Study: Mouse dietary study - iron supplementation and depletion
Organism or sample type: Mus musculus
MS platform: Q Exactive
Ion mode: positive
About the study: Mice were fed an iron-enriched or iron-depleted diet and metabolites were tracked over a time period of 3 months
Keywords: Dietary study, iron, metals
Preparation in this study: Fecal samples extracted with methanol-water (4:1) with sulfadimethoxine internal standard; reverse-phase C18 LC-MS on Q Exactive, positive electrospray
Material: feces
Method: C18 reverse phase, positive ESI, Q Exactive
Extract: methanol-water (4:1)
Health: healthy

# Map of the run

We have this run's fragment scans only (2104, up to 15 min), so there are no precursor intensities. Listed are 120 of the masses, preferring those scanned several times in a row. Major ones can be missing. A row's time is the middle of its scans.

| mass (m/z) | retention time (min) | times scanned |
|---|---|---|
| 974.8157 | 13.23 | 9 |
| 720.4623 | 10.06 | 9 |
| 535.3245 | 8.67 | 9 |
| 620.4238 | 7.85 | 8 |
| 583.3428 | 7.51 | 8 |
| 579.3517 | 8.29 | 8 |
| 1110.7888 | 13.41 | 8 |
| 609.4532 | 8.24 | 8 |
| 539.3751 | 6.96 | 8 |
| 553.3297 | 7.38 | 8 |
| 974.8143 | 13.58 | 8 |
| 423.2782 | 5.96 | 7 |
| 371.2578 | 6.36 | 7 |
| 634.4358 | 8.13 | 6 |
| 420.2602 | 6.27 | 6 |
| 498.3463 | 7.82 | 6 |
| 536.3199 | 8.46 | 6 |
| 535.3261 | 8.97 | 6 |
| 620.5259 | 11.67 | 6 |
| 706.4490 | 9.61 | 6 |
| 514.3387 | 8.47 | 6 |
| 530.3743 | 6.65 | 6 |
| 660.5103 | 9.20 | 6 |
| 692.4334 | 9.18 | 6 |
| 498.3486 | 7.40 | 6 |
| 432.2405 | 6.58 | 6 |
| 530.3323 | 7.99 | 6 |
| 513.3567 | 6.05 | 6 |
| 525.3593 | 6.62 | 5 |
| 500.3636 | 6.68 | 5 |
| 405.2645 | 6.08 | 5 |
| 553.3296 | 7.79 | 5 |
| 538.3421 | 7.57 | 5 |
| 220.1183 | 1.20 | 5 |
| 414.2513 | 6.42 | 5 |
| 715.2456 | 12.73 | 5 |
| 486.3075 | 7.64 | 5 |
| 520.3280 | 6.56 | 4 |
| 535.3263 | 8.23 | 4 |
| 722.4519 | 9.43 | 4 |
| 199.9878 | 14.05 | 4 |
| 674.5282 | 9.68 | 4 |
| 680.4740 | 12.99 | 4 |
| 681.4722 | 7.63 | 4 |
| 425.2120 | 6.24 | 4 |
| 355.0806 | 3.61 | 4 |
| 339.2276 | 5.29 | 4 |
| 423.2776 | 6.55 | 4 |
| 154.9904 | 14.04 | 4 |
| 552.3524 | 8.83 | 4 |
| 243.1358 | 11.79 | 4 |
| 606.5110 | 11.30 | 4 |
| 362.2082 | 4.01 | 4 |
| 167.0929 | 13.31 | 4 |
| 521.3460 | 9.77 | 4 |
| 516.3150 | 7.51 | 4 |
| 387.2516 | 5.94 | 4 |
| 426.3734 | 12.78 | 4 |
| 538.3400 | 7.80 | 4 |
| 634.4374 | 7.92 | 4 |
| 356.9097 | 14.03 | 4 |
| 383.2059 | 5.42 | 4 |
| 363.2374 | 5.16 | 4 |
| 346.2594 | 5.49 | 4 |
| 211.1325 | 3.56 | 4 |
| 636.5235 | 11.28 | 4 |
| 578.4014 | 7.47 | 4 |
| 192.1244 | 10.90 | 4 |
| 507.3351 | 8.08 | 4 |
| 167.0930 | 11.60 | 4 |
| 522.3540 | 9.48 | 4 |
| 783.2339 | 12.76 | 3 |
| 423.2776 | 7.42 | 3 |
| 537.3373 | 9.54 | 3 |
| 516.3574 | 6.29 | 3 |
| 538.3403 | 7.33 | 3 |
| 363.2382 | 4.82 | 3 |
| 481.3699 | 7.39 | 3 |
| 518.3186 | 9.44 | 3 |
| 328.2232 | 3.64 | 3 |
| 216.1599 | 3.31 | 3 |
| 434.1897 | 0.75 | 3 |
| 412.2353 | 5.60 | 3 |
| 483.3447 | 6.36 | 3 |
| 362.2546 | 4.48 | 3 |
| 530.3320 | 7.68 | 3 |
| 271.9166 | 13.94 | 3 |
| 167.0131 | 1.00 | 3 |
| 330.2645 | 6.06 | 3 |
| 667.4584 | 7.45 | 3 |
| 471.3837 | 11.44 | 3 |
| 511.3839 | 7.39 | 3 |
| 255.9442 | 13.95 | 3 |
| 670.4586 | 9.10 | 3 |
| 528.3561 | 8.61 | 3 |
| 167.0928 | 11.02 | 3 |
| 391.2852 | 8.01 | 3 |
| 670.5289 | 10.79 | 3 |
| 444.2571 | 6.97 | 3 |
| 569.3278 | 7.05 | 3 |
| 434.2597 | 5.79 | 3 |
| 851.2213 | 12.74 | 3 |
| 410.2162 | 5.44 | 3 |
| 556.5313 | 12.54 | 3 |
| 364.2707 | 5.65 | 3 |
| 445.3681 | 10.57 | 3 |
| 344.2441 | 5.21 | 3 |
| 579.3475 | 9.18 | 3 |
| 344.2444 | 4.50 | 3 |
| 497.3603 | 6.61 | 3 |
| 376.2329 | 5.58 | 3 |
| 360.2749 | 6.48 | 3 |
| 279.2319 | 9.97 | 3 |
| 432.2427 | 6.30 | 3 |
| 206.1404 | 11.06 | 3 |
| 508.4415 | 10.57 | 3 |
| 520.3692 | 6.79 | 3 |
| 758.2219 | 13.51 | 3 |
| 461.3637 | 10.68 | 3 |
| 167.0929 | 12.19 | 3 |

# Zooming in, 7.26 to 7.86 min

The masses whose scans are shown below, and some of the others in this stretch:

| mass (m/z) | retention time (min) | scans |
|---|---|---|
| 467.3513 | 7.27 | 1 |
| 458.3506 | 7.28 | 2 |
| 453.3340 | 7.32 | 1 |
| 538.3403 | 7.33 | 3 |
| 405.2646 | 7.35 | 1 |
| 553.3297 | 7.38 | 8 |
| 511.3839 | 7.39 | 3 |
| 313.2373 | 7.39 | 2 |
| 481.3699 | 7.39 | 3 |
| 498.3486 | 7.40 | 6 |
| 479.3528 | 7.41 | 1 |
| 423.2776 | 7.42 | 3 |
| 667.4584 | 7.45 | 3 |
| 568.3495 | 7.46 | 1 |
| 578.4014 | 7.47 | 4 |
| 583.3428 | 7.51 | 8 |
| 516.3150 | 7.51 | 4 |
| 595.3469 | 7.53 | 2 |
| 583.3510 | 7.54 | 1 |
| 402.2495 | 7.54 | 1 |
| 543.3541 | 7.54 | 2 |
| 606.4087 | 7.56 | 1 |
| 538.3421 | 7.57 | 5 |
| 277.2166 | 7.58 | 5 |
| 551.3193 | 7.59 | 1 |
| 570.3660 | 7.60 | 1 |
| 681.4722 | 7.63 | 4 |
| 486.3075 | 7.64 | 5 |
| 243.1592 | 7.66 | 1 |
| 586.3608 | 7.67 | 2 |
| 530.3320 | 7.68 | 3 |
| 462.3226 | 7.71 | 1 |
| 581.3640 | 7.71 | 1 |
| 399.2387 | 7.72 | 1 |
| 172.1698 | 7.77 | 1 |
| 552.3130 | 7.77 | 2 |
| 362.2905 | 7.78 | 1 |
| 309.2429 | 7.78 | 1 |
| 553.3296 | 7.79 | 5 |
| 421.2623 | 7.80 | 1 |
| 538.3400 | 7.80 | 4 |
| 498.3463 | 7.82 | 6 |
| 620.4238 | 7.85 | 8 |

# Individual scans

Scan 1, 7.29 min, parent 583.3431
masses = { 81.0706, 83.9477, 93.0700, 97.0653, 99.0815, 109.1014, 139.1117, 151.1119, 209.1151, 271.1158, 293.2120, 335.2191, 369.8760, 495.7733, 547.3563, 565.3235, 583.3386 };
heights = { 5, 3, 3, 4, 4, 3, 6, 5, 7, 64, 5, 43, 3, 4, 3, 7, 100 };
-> Low-mass fragments fit 99.0815 C6H11O+, 97.0653 C6H9O+, 81.0706 C6H9+. No formula scored well. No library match.

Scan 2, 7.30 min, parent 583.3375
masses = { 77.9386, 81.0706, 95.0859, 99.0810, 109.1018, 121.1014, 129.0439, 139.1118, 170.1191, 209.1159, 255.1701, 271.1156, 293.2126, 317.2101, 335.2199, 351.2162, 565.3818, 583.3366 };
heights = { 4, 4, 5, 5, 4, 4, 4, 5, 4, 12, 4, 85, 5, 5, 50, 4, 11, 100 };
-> Low-mass fragments fit 109.1018 C8H13+, 99.0810 C6H11O+, 95.0859 C7H11+, 81.0706 C6H9+. No formula scored well. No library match.

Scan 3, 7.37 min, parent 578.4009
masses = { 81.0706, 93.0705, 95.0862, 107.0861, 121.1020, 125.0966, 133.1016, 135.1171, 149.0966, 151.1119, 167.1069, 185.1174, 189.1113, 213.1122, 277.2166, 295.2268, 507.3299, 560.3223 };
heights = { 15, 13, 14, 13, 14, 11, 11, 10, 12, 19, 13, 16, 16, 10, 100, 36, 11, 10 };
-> Low-mass fragments fit 135.1171 C10H15+, 133.1016 C10H13+, 125.0966 C8H13O+, 121.1020 C9H13+, 107.0861 C8H11+, 95.0862 C7H11+, 93.0705 C7H9+, 81.0706 C6H9+. No formula scored well. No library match.

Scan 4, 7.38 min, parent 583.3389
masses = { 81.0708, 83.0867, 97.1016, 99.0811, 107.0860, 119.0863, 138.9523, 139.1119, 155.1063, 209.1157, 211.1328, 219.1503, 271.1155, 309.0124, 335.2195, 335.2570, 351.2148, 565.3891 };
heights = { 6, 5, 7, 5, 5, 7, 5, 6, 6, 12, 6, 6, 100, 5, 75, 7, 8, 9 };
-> Low-mass fragments fit 119.0863 C9H11+, 107.0860 C8H11+, 97.1016 C7H13+, 83.0867 C6H11+, 81.0708 C6H9+. No formula scored well. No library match.

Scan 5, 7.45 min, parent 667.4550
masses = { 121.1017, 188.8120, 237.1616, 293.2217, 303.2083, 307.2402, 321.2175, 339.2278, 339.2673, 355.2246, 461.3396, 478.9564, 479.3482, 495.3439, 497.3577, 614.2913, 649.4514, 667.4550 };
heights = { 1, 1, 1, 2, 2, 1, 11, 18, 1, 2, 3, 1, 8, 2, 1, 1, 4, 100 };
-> Low-mass fragments fit 121.1017 C9H13+. Candidate ion formulas, none certain: C36H63N2O9+ 0.11. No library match.

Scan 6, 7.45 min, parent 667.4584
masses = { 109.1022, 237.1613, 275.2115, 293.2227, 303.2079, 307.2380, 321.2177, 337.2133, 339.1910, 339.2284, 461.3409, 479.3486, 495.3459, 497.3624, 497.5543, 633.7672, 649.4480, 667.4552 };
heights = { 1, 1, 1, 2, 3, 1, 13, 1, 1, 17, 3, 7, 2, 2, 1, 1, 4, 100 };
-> Precursor loses H2O to 649.4480. Low-mass fragments fit 109.1022 C8H13+. No formula scored well. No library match.

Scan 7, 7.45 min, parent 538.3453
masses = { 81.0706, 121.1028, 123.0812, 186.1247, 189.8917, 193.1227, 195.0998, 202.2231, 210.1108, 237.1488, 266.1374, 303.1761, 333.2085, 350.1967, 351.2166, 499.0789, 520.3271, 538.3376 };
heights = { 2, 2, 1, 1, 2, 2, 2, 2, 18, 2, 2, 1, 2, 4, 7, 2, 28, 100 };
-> Low-mass fragments fit 123.0812 C8H11O+, 81.0706 C6H9+. No formula scored well. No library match.

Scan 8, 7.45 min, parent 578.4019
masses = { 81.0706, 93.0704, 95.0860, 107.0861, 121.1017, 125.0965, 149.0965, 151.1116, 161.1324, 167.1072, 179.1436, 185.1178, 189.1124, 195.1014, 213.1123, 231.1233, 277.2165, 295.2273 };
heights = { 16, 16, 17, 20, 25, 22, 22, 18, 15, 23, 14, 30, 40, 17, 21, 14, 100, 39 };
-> Low-mass fragments fit 161.1324 C12H17+, 121.1017 C9H13+, 107.0861 C8H11+, 95.0860 C7H11+, 93.0704 C7H9+, 81.0706 C6H9+. No formula scored well. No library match.

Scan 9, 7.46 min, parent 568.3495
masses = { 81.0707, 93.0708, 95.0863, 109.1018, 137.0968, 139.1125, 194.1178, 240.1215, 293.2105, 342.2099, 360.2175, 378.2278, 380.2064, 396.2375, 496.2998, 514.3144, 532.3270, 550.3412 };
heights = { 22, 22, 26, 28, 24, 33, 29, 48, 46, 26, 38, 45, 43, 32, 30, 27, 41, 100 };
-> Tentative composition C30H50NO9+.
Fragment ions: 81.0707: C6H9+ | 93.0708: C7H9+ | 95.0863: C7H11+ | 109.1018: C8H13+ | 137.0968: C9H13O+ | 139.1125: C9H15O+ | 194.1178: C11H16NO2+ | 360.2175: C21H30NO4+ | 378.2278: C21H32NO5+ | 514.3144: C27H46O9+• | 532.3270: C30H46NO7+ (loss of 2 H2O) | 550.3412: C30H48NO8+ (loss of H2O)

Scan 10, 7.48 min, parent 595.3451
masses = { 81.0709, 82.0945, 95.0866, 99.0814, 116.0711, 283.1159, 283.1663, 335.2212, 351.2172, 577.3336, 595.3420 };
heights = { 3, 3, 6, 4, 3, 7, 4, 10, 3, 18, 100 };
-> Low-mass fragments fit 116.0711 C5H10NO2+, 99.0814 C6H11O+, 95.0866 C7H11+, 81.0709 C6H9+. No formula scored well. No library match.

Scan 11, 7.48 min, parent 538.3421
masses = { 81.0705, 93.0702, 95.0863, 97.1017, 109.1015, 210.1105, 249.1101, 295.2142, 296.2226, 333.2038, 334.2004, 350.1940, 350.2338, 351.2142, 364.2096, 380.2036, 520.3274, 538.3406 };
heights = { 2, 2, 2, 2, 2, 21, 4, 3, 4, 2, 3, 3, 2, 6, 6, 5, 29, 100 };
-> Low-mass fragments fit 109.1015 C8H13+, 97.1017 C7H13+, 95.0863 C7H11+, 93.0702 C7H9+, 81.0705 C6H9+. No formula scored well. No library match.

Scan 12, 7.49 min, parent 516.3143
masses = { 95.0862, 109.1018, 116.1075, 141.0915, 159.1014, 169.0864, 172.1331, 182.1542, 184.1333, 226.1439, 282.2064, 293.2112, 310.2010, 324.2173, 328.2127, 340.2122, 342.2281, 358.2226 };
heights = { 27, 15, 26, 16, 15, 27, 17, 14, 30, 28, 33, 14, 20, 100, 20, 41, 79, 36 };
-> Tentative composition C26H46NO9+.
Structure candidates for C26H42O9 [M+NH4]+, most likely first: Pseudomonic acid D, CC(=CC(=O)OCCCCC=CCCC(=O)O)CC1OCC(CC2OC2C(C)C(C)O)C(O)C1O (0.15) | something else (0.85)
Fragment ions: 95.0862: C7H11+ | 109.1018: C8H13+ | 116.1075: C6H14NO+ | 141.0915: C8H13O2+ | 159.1014: C8H15O3+ | 169.0864: C9H13O3+ | 172.1331: C9H18NO2+ | 182.1542: C11H20NO+ | 184.1333: C10H18NO2+ | 226.1439: C12H20NO3+ | 282.2064: C16H28NO3+ | 293.2112: C18H29O3+ | 310.2010: C17H28NO4+ | 324.2173: C18H30NO4+ | 328.2127: C17H30NO5+ | 340.2122: C18H30NO5+ | 342.2281: C18H32NO5+ | 358.2226: C18H32NO6+

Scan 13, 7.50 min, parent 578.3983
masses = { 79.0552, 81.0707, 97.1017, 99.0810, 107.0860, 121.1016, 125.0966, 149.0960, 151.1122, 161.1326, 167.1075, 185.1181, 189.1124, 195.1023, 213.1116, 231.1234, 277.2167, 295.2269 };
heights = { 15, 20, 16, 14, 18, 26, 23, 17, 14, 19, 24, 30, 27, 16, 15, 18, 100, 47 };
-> Low-mass fragments fit 161.1326 C12H17+, 125.0966 C8H13O+, 121.1016 C9H13+, 107.0860 C8H11+, 99.0810 C6H11O+, 97.1017 C7H13+, 81.0707 C6H9+, 79.0552 C6H7+. No formula scored well. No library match.

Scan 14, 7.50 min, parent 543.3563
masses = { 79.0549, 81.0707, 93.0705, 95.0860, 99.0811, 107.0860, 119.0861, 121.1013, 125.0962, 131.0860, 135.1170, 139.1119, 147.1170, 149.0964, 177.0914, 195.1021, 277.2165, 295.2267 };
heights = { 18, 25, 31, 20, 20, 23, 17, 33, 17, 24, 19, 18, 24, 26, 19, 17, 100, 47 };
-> Candidate ion formulas, none certain: C26H55O9S+ 0.55; C28H52N2O6P+ 0.41. If right, neutral C26H54O9S, [M+H]+. Assuming C26H55O9S+: fragment formulas: 295.2267 C18H31O3+, 277.2165 C18H29O2+, 195.1021 C11H15O3+, 177.0914 C11H13O2+, 149.0964 C10H13O+, 147.1170 C11H15+, 139.1119 C9H15O+, 135.1170 C10H15+, 131.0860 C10H11+, 125.0962 C8H13O+, 121.1013 C9H13+, 119.0861 C9H11+, 107.0860 C8H11+, 99.0811 C6H11O+, 95.0860 C7H11+, 93.0705 C7H9+, 81.0707 C6H9+, 79.0549 C6H7+. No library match.

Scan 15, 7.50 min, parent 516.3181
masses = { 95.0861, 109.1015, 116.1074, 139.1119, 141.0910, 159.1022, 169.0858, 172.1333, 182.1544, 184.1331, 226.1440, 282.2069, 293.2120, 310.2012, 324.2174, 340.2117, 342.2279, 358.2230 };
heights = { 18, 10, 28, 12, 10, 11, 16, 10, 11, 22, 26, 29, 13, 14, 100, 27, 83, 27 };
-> Tentative composition C26H46NO9+.
Structure candidates for C26H42O9 [M+NH4]+, most likely first: Pseudomonic acid D, CC(=CC(=O)OCCCCC=CCCC(=O)O)CC1OCC(CC2OC2C(C)C(C)O)C(O)C1O (0.15) | something else (0.85)
Fragment ions: 95.0861: C7H11+ | 109.1015: C8H13+ | 116.1074: C6H14NO+ | 139.1119: C9H15O+ | 141.0910: C8H13O2+ | 159.1022: C8H15O3+ | 169.0858: C9H13O3+ | 172.1333: C9H18NO2+ | 182.1544: C11H20NO+ | 184.1331: C10H18NO2+ | 226.1440: C12H20NO3+ | 282.2069: C16H28NO3+ | 293.2120: C18H29O3+ | 310.2012: C17H28NO4+ | 324.2174: C18H30NO4+ | 340.2117: C18H30NO5+ | 342.2279: C18H32NO5+ | 358.2230: C18H32NO6+

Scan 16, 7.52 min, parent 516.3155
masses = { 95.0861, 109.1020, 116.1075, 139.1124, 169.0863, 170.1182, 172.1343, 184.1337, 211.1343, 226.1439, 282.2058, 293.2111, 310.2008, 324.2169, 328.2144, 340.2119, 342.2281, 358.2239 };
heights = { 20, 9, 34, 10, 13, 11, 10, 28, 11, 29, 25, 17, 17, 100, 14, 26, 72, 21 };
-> Tentative composition C26H46NO9+.
Structure candidates for C26H42O9 [M+NH4]+, most likely first: Pseudomonic acid D, CC(=CC(=O)OCCCCC=CCCC(=O)O)CC1OCC(CC2OC2C(C)C(C)O)C(O)C1O (0.15) | something else (0.85)
Fragment ions: 95.0861: C7H11+ | 109.1020: C8H13+ | 116.1075: C6H14NO+ | 139.1124: C9H15O+ | 169.0863: C9H13O3+ | 170.1182: C9H16NO2+ | 172.1343: C9H18NO2+ | 184.1337: C10H18NO2+ | 211.1343: C12H19O3+ | 226.1439: C12H20NO3+ | 293.2111: C18H29O3+ | 324.2169: C18H30NO4+ | 328.2144: C17H30NO5+ | 340.2119: C18H30NO5+ | 342.2281: C18H32NO5+ | 358.2239: C18H32NO6+

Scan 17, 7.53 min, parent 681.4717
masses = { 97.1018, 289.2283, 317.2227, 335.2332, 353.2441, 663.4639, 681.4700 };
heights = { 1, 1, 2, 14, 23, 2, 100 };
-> Candidate ion formulas, none certain: C37H65N2O9+ 0.13. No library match.

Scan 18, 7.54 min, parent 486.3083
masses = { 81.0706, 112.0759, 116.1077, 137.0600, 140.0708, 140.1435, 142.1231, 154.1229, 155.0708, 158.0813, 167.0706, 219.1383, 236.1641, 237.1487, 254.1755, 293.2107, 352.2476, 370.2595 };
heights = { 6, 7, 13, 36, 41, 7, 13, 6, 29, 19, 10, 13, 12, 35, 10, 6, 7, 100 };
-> Tentative composition C25H44NO8+.
Fragment ions: 81.0706: C6H9+ | 112.0759: C6H10NO+ | 116.1077: C6H14NO+ | 137.0600: C8H9O2+ | 140.0708: C7H10NO2+ | 140.1435: C9H18N+ | 142.1231: C8H16NO+ | 154.1229: C9H16NO+ | 155.0708: C8H11O3+ | 158.0813: C7H12NO3+ | 167.0706: C9H11O3+ | 219.1383: C14H19O2+ | 237.1487: C14H21O3+ | 254.1755: C14H24NO3+ | 293.2107: C18H29O3+ | 370.2595: C20H36NO5+

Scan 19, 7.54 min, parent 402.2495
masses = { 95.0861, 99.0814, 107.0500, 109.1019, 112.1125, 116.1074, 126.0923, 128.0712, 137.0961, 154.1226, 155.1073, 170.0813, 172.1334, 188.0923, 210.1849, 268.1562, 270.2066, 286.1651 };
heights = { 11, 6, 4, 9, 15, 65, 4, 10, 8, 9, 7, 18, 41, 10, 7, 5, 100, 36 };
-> Tentative composition C20H36NO7+.
Fragment ions: 95.0861: C7H11+ | 99.0814: C6H11O+ | 107.0500: C7H7O+ | 109.1019: C8H13+ | 112.1125: C7H14N+ | 116.1074: C6H14NO+ | 126.0923: C7H12NO+ | 128.0712: C6H10NO2+ | 137.0961: C9H13O+ | 154.1226: C9H16NO+ | 155.1073: C9H15O2+ | 170.0813: C8H12NO3+ | 172.1334: C9H18NO2+ | 188.0923: C8H14NO4+ | 268.1562: C14H22NO4+ | 270.2066: C15H28NO3+ | 286.1651: C14H24NO5+

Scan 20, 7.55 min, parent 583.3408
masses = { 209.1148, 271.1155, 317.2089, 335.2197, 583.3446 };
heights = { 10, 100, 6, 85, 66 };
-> Candidate ion formulas, none certain: C30H51N2O7S+ 0.53. If right, neutral C30H50N2O7S, [M+H]+. Assuming C30H51N2O7S+: assigned ions: 335.2197 C15H31N2O6+, 317.2089 C15H29N2O5+, 271.1155 C17H19OS+, 209.1148 C7H17N2O5+. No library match.

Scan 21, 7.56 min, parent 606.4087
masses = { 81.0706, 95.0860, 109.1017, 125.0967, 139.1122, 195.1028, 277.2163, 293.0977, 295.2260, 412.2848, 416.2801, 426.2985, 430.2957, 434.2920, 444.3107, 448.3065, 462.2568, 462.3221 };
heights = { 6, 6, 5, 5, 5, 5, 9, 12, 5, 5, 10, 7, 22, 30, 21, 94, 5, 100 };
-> Low-mass fragments fit 125.0967 C8H13O+, 95.0860 C7H11+, 81.0706 C6H9+. No formula scored well. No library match.

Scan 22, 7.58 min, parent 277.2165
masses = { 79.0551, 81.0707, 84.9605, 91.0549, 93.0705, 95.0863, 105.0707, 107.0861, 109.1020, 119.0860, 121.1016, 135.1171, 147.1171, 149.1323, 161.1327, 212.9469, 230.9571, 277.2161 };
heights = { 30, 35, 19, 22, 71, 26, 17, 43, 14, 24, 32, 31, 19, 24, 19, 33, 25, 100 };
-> The ion is C18H29O2+.
Fragment ions: 79.0551: C6H7+ | 81.0707: C6H9+ | 91.0549: C7H7+ | 93.0705: C7H9+ | 95.0863: C7H11+ | 105.0707: C8H9+ | 107.0861: C8H11+ | 109.1020: C8H13+ | 119.0860: C9H11+ | 121.1016: C9H13+ | 135.1171: C10H15+ | 147.1171: C11H15+ | 149.1323: C11H17+ | 161.1327: C12H17+ | 277.2161: C18H29O2+ precursor

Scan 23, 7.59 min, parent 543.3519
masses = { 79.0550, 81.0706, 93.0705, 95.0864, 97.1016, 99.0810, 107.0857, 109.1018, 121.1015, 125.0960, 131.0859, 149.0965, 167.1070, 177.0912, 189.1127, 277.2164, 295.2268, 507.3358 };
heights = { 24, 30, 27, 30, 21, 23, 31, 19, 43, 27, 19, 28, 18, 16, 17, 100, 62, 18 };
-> Low-mass fragments fit 131.0859 C10H11+, 121.1015 C9H13+, 109.1018 C8H13+, 107.0857 C8H11+, 99.0810 C6H11O+, 97.1016 C7H13+, 95.0864 C7H11+, 93.0705 C7H9+, 81.0706 C6H9+, 79.0550 C6H7+. Candidate ion formulas, none certain: C29H51O9+ 0.44. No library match.

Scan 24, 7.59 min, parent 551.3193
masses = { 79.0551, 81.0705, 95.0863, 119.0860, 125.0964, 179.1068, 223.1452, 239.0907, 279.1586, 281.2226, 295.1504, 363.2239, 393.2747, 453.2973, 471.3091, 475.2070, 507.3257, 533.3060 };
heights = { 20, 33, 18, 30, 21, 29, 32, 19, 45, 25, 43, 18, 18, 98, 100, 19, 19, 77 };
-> Tentative composition C28H48NaO9+.
Fragment ions: 79.0551: C6H7+ | 81.0705: C6H9+ | 95.0863: C7H11+ | 119.0860: C9H11+ | 125.0964: C8H13O+ | 179.1068: C11H15O2+ | 239.0907: C10H16NaO5+ | 279.1586: C14H24NaO4+ | 295.1504: C23H19+ | 471.3091: C27H44NaO5+ (loss of CH4O4)

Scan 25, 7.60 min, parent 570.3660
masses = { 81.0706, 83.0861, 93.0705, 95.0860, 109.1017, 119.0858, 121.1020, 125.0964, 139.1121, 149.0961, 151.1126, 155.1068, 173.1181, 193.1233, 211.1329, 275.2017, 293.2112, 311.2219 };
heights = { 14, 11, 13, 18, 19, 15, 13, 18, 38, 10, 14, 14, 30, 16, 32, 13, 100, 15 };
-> Low-mass fragments fit 173.1181 C9H17O3+, 151.1126 C10H15O+, 121.1020 C9H13+, 119.0858 C9H11+, 109.1017 C8H13+, 95.0860 C7H11+, 93.0705 C7H9+, 83.0861 C6H11+, 81.0706 C6H9+. Candidate ion formulas, none certain: C30H52NO9+ 0.40. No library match.

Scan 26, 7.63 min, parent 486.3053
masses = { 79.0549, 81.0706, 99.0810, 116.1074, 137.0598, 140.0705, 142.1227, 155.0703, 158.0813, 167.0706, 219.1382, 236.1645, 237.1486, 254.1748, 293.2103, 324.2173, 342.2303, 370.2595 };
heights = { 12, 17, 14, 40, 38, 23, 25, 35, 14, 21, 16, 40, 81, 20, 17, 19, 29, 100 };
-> Tentative composition C25H44NO8+.
Fragment ions: 79.0549: C6H7+ | 81.0706: C6H9+ | 99.0810: C6H11O+ | 116.1074: C6H14NO+ | 137.0598: C8H9O2+ | 140.0705: C7H10NO2+ | 142.1227: C8H16NO+ | 155.0703: C8H11O3+ | 158.0813: C7H12NO3+ | 167.0706: C9H11O3+ | 219.1382: C14H19O2+ | 236.1645: C14H22NO2+ | 237.1486: C14H21O3+ | 254.1748: C14H24NO3+ | 324.2173: C18H30NO4+ | 342.2303: C18H32NO5+ | 370.2595: C20H36NO5+

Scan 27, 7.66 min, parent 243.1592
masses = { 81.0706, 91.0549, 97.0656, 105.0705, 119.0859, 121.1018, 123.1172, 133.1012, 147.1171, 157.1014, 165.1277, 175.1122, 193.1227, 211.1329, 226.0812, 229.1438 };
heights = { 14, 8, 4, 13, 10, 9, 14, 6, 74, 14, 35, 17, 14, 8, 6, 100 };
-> Tentatively the lipid FA 12:2;O2 methyl ester (C13H22O4, [M+H]+).
Fragment ions: 81.0706: C6H9+ | 91.0549: C7H7+ | 97.0656: C6H9O+ | 105.0705: C8H9+ | 119.0859: C9H11+ | 121.1018: C9H13+ | 123.1172: C9H15+ | 133.1012: C10H13+ | 147.1171: C11H15+ | 157.1014: C12H13+ | 165.1277: C11H17O+ (loss of C2H6O3) | 175.1122: C12H15O+ | 193.1227: C12H17O2+ | 211.1329: C12H19O3+ (loss of CH4O) | 229.1438: C12H21O4+ (loss of CH2)

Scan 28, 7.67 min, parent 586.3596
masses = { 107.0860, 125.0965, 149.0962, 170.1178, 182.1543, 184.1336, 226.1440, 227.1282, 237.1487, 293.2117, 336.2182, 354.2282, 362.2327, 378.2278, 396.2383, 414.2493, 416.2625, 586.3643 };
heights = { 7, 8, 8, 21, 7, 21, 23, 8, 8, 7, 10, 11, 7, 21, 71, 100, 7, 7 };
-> Precursor ion composition C30H52NO10+; no structure assigned.
Fragment ions: 107.0860: C8H11+ | 125.0965: C8H13O+ | 149.0962: C10H13O+ | 170.1178: C9H16NO2+ | 182.1543: C11H20NO+ | 184.1336: C10H18NO2+ | 226.1440: C12H20NO3+ | 227.1282: C12H19O4+ | 237.1487: C14H21O3+ | 293.2117: C18H29O3+ | 336.2182: C19H30NO4+ | 354.2282: C19H32NO5+ | 362.2327: C21H32NO4+ | 378.2278: C21H32NO5+ | 396.2383: C21H34NO6+ | 414.2493: C21H36NO7+ | 586.3643: C30H52NO10+ precursor

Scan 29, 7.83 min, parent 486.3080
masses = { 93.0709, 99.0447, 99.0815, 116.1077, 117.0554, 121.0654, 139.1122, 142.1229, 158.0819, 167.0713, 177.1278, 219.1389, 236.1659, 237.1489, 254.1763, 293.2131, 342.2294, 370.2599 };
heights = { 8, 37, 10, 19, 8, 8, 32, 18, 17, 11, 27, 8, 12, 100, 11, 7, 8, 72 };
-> Low-mass fragments fit 158.0819 C7H12NO3+, 121.0654 C8H9O+, 117.0554 C5H9O3+, 116.1077 C6H14NO+, 99.0815 C6H11O+, 99.0447 C5H7O2+, 93.0709 C7H9+. Candidate ion formulas, none certain: C25H44NO8+ 0.41. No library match.

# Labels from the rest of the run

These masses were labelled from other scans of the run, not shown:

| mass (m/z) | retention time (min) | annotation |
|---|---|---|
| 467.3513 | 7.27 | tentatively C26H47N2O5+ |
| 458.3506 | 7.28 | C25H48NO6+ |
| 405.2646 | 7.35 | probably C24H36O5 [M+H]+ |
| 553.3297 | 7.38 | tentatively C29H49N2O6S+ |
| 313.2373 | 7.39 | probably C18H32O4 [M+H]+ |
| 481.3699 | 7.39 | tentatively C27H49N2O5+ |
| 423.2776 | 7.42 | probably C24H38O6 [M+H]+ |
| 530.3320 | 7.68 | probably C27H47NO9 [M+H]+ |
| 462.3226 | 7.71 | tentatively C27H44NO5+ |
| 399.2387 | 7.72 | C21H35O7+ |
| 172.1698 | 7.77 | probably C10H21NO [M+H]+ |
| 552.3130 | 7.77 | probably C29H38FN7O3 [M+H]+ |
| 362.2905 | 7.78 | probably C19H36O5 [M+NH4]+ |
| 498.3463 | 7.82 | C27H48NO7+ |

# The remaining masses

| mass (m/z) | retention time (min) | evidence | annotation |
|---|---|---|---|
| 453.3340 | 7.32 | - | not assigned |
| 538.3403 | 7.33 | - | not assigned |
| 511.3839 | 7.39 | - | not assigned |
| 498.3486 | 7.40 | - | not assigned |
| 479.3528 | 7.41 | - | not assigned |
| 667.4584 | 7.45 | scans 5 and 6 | not assigned |
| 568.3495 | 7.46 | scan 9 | tentatively C30H50NO9+ |
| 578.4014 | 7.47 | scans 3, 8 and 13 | not assigned |
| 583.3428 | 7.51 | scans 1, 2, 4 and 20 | not assigned |
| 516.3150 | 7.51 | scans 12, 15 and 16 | tentatively C26H46NO9+ |
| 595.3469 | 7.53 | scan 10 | not assigned |
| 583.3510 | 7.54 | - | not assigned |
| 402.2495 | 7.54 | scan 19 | tentatively C20H36NO7+ |
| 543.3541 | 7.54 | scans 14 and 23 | not assigned |
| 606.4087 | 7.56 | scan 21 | not assigned |
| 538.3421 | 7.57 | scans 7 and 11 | not assigned |
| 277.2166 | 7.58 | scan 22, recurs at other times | C18H29O2+ (perhaps background, or a peak's tail) |
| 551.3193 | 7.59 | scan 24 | tentatively C28H48NaO9+ |
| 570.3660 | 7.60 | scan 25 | not assigned |
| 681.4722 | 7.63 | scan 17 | not assigned |
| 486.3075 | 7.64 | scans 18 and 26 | tentatively C25H44NO8+ |
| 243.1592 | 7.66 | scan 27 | tentatively FA 12:2;O2 methyl ester, C13H22O4 [M+H]+ |
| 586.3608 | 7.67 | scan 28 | C30H52NO10+ |
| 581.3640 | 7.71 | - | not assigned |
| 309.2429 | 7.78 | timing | probably [M+H-2H2O]+ of the molecule that gives 362.2905 (C19H36O5) |
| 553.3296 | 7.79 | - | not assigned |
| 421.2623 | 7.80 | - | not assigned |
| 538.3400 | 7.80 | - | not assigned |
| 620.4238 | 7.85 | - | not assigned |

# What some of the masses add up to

- At 7.78 min, 2 masses probably come from one molecule, C19H36O5: 362.2905 [M+NH4]+ and 309.2429 [M+H-2H2O]+.